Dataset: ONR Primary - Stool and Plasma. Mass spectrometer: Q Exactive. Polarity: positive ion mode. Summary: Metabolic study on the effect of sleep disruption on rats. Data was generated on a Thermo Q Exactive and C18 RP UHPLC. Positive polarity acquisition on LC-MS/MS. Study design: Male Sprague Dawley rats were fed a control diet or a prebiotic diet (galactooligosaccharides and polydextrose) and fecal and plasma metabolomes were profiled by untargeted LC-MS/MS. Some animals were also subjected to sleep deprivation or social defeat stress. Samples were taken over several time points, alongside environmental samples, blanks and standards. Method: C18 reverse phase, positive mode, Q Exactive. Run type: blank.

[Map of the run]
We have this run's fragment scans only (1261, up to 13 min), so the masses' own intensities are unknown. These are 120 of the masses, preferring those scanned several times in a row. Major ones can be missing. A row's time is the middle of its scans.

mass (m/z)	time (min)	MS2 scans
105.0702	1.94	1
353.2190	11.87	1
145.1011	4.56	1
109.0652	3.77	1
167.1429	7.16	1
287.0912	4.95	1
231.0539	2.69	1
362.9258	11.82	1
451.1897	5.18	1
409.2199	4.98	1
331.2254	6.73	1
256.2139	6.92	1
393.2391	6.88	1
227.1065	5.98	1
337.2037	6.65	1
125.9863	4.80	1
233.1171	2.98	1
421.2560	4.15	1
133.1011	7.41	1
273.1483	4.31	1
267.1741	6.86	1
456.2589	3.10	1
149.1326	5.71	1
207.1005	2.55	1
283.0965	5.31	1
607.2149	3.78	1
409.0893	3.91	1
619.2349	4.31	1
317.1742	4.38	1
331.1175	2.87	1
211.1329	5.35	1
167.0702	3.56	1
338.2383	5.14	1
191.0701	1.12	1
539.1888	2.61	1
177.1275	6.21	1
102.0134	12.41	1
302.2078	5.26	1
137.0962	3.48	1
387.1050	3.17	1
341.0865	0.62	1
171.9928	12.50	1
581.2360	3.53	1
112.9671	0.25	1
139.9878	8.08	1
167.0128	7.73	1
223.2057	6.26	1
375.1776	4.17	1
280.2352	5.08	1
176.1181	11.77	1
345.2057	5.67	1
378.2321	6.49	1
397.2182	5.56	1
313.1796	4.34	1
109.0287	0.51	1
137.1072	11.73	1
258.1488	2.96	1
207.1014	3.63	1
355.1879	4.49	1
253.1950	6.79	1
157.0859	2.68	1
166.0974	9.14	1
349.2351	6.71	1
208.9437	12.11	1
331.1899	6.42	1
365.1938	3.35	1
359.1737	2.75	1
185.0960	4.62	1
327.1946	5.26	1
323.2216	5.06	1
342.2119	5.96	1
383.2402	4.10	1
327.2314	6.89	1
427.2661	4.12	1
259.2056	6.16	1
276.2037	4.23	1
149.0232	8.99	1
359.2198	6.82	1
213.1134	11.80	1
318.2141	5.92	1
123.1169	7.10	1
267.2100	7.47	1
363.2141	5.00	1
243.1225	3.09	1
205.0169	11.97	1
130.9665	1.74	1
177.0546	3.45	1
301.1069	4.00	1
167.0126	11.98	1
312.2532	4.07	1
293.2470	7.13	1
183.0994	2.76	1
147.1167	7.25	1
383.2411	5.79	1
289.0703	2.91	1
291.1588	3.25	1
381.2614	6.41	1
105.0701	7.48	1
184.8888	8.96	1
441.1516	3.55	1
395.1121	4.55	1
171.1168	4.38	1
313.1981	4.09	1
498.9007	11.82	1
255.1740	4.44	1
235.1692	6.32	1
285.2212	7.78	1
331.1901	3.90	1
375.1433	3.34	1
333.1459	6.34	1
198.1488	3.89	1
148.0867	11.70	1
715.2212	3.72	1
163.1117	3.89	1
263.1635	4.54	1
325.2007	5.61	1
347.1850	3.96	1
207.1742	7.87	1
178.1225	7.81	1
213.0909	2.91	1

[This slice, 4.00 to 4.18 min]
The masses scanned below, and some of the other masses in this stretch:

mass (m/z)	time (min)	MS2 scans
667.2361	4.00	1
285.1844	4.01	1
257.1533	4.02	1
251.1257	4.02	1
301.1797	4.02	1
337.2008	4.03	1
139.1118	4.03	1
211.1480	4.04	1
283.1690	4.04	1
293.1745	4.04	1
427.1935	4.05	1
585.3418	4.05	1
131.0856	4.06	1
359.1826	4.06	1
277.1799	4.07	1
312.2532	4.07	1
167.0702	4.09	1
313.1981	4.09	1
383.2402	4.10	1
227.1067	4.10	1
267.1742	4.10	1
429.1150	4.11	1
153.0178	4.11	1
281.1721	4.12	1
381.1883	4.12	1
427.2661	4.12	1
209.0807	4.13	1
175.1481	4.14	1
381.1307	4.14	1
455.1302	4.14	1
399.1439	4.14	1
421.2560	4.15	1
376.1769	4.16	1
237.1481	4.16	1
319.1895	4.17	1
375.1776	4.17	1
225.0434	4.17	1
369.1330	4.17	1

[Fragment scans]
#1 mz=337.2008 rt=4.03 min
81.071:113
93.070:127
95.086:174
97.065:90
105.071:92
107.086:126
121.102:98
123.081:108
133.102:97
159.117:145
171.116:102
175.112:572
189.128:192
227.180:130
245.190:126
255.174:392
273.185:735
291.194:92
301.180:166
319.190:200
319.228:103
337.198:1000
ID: Neutral losses: 2 H2O to 301.180, CH2O2 + H2O to 273.185. By mass alone: 159.117 C12H15+, 107.086 C8H11+, 95.086 C7H11+, 93.070 C7H9+, 81.071 C6H9+.

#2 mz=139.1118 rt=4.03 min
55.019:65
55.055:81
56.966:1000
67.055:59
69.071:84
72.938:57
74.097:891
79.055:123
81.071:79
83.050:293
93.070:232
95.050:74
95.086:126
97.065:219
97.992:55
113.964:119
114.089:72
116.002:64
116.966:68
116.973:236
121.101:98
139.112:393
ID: Neutral losses: C3H6 to 97.065, C2H6O to 93.070, C4H8 to 83.050. C9H15O+; most likely C9H14O as [M+H]+. No structure assigned. Some main peaks are unassigned, so the spectrum may be mixed.

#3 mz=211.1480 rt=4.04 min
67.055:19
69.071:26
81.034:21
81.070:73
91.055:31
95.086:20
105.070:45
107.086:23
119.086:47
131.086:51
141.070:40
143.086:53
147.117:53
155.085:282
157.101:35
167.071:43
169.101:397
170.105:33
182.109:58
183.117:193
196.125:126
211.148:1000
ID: The ion is C16H19+.

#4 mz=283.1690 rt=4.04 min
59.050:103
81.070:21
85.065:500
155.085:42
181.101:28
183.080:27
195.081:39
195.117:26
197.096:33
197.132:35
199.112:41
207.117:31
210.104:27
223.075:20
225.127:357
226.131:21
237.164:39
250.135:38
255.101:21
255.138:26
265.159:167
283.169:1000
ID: Assigned ions: 265.159 C19H21O+, 225.127 C16H17O+, 199.112 C14H15O+, 155.085 C12H11+, 85.065 C5H9O+, 59.050 C3H7O+. The ion is C19H23O2+.

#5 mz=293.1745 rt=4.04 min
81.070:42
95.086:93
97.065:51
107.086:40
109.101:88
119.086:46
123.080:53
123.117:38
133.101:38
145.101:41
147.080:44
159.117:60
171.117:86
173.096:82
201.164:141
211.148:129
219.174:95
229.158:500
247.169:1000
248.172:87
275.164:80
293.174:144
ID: Assigned product ions: 247.169 C16H23O2+, 229.158 C16H21O+, 211.148 C16H19+, 201.164 C15H21+. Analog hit: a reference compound | CC(C(=O)O)=C1CCC2(C)CCC(O)C(C)C2C1=O | [M+H]+ | delta +26.0157 | +C2H2. That gives C17H24O4 ([M+H]+). Suggests C2H2 more (two carbons and a double bond). The link is tentative.

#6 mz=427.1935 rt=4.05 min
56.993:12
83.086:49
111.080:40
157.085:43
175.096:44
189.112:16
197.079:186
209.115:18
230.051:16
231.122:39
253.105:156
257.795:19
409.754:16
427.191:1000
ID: By mass alone: 111.080 C7H11O+, 83.086 C6H11+.

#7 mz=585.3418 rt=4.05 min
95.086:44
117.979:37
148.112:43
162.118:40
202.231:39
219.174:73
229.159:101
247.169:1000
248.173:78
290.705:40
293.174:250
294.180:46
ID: Appears at about the same time as scan 5, and together they fit one molecule, C17H24O4, as [M+H]+ there and [2M+H]+ here. So this ion is probably C34H49O8+.

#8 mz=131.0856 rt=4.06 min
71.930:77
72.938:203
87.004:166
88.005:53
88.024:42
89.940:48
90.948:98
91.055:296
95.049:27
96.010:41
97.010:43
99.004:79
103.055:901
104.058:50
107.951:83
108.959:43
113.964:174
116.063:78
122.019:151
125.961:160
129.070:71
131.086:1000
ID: Assigned product ions: 103.055 C8H7+, 91.055 C7H7+. The ion is C10H11+.

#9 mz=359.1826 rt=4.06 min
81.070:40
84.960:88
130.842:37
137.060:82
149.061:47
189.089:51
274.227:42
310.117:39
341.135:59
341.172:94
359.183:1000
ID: Neutral losses: H2O to 341.172. Fragment formulas: 341.172 C19H26NaO4+, 137.060 C8H9O2+. Tentative composition C19H28NaO5+.

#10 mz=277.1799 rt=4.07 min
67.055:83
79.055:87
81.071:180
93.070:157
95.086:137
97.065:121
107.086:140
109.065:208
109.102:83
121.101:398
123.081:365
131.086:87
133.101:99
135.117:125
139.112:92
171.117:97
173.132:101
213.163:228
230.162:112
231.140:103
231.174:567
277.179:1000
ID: Fragments: 231.174 C16H23O+, 123.081 C8H11O+, 121.101 C9H13+. Level 3: related to the [M+H-H2O]+ ion of a known compound, C=C1CCC2C(C)(C(=O)O)CCCC2(C)C1CCC(=CCO)CO, with -C3H6 (-42.0470 Da). That gives C17H25O3+. The link is tentative.

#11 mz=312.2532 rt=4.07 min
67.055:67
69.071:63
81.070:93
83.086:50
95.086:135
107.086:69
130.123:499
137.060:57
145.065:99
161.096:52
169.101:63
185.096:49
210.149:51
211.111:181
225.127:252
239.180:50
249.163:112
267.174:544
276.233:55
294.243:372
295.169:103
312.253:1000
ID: Neutral losses: H2O to 294.243, 2 H2O to 276.233. Fragment formulas: 294.243 C18H32NO2+, 145.065 C10H9O+, 130.123 C7H16NO+, 107.086 C8H11+, 95.086 C7H11+, 81.070 C6H9+. Tentative composition C18H34NO3+.

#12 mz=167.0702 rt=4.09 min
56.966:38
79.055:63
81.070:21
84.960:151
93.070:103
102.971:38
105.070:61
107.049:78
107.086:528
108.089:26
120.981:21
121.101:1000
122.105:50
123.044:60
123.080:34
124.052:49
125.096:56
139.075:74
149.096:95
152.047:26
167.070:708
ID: Neutral losses: C2H2O3 to 93.070. C9H11O3+; most likely C9H10O3 as [M+H]+. No structure assigned.

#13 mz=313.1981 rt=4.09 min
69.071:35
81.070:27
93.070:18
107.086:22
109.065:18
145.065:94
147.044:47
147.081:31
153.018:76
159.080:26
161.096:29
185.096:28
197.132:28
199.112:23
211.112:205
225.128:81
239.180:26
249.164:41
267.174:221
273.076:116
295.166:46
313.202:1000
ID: By mass alone: 109.065 C7H9O+, 107.086 C8H11+, 93.070 C7H9+, 81.070 C6H9+, 69.071 C5H9+.

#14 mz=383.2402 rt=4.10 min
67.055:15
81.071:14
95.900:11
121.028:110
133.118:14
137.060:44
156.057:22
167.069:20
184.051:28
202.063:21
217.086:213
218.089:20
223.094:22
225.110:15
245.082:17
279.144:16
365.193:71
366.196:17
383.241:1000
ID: By mass alone: 81.071 C6H9+, 67.055 C5H7+.

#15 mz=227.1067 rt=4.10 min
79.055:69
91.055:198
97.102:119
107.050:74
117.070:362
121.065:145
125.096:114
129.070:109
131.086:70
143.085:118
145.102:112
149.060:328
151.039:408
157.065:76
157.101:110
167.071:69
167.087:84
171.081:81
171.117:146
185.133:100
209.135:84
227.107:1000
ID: Neutral losses: C2H4O2 to 167.087, C6H6 to 149.060. Tentative composition C15H15O2+.
Structure candidates for C15H14O2 [M+H]+, most likely first:
- 4-[(1S)-1-phenylprop-2-enyl]benzene-1,3-diol, C=CC(c1ccccc1)c1ccc(O)cc1O, p=7%
- 2-[(1S)-1-phenylprop-2-enyl]benzene-1,4-diol, C=CC(c1ccccc1)c1cc(O)ccc1O, p=4%
- 4-[(1S)-1-phenylprop-2-enyl]benzene-1,2-diol, C=CC(c1ccccc1)c1ccc(O)c(O)c1, p=3%
- something else, p=86%

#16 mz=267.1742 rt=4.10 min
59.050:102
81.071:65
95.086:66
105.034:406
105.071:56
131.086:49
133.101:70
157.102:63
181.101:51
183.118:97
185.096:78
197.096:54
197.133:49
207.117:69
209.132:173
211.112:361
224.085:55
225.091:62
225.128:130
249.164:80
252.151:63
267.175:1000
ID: The ion is C19H23O+.

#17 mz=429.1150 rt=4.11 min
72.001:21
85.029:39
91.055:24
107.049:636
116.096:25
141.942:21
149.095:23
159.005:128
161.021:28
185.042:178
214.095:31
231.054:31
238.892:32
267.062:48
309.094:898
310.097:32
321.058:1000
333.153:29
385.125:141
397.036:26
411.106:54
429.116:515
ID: Neutral losses: CO2 to 385.125. Tentative composition C20H22NaO9+.

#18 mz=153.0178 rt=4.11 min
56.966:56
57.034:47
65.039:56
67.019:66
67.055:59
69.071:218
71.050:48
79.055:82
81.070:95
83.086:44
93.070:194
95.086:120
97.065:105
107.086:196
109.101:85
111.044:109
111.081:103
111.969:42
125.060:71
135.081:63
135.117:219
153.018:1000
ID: Neutral losses: C3H2O3 to 67.019.

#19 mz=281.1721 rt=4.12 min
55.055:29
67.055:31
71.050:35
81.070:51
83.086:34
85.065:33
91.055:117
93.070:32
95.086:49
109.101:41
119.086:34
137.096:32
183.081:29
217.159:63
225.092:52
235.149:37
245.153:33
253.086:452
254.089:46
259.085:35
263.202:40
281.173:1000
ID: Tentative composition C14H26NaO4+. This spectrum alone may not be enough to confirm it.

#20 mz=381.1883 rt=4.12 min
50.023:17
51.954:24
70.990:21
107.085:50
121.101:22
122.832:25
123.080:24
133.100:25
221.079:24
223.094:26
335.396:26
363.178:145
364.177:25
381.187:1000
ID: Neutral losses: H2O to 363.178. Tentative composition C18H30NaO7+.

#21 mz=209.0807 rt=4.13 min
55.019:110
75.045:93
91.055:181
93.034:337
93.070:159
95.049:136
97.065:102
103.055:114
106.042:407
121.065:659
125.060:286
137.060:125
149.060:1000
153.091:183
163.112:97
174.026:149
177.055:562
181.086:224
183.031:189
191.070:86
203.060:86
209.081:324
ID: The ion is C11H13O4+.

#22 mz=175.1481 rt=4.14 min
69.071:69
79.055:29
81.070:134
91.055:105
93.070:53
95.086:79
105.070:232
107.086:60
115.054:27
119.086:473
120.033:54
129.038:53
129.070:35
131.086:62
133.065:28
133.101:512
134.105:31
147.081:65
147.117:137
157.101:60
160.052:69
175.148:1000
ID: Peaks explained: 133.101 C10H13+, 119.086 C9H11+, 105.070 C8H9+. The ion is C13H19+.
Structure candidates for C13H20O [M+H-H2O]+, most likely first:
- 2,5,5-trimethyl-1,3,6,7-tetrahydronaphthalen-2-ol, CC1(O)CC=C2C(=CCCC2(C)C)C1, p=7%
- 1,4,4,7a-tetramethyl-2,4,5,7a-tetrahydro-1H-inden-2-ol, CC1C(O)C=C2C(C)(C)CC=CC21C, p=4%
- something else, p=89%

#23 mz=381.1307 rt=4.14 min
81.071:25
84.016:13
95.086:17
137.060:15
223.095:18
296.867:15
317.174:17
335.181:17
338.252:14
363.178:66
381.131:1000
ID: Fragment formulas: 223.095 C10H16NaO4+, 95.086 C7H11+, 81.071 C6H9+. Tentative composition C20H22NaO6+.

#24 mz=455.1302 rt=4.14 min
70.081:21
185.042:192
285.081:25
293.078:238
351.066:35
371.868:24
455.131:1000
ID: Assigned ions: 293.078 C16H14NaO4+, 185.042 C6H10NaO5+. C22H24NaO9+; most likely C22H24O9 as [M+Na]+. No structure assigned. Class: Flavonoids.

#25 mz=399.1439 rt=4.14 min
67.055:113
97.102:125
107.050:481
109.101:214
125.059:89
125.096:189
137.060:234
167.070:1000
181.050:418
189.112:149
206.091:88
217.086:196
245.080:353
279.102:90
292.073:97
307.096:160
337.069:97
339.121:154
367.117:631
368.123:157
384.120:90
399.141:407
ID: Assigned product ions: 367.117 C21H19O6+, 167.070 C9H11O3+, 107.050 C7H7O+. The ion is C22H23O7+.
Structure candidates, most likely first:
- COc1cc(C=C2C(=O)OCC2Cc2cc(OC)c(O)c(OC)c2)cc(OC)c1O as [M+H-H2O]+ (in silico), p=8%
- Ciwujiatone, COc1cc(C(=O)C2COC(c3cc(OC)c(O)c(OC)c3)C2CO)cc(OC)c1O as [M+H-2H2O]+, p=7%
- something else, p=85%

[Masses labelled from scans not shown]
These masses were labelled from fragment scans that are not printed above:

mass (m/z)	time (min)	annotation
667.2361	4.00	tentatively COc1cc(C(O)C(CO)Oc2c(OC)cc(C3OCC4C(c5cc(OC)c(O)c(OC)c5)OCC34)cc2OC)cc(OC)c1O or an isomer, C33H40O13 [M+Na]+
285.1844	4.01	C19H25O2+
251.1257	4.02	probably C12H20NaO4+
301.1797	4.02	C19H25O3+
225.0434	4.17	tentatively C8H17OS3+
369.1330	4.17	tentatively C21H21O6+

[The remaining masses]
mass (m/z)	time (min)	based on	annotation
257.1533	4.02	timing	probably [M+H-2H2O]+ of the molecule that gives 293.1745 (C17H24O4)
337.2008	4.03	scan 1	unassigned
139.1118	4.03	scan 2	probably C9H14O [M+H]+ (the spectrum may be mixed)
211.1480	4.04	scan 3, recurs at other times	C16H19+ (perhaps background, or a peak's tail)
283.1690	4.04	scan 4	C19H23O2+
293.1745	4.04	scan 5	probably C17H24O4 [M+H]+
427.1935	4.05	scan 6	unassigned
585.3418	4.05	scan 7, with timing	probably [2M+H]+ of the molecule that gives 293.1745 (C17H24O4)
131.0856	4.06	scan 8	C10H11+, in a PEG-type series, so probably a contaminant
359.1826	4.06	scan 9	tentatively C19H28NaO5+
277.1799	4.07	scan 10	C17H25O3+
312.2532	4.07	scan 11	tentatively C18H34NO3+
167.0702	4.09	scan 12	probably C9H10O3 [M+H]+
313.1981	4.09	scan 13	unassigned
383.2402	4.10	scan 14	unassigned
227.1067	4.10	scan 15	tentatively C15H15O2+
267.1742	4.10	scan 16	C19H23O+
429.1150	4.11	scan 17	tentatively C20H22NaO9+
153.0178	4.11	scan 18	unassigned
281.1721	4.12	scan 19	tentatively C14H26NaO4+
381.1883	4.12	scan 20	tentatively C18H30NaO7+
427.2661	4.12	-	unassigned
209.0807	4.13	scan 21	C11H13O4+
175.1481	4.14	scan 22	C13H19+
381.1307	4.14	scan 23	tentatively C20H22NaO6+
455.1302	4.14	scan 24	probably C22H24O9 [M+Na]+
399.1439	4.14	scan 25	C22H23O7+
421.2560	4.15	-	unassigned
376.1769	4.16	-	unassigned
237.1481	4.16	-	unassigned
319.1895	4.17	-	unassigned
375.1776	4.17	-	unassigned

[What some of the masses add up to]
- At 4.04 min, 3 masses probably come from one molecule, C17H24O4: 293.1745 [M+H]+, 257.1533 [M+H-2H2O]+ and 585.3418 [2M+H]+.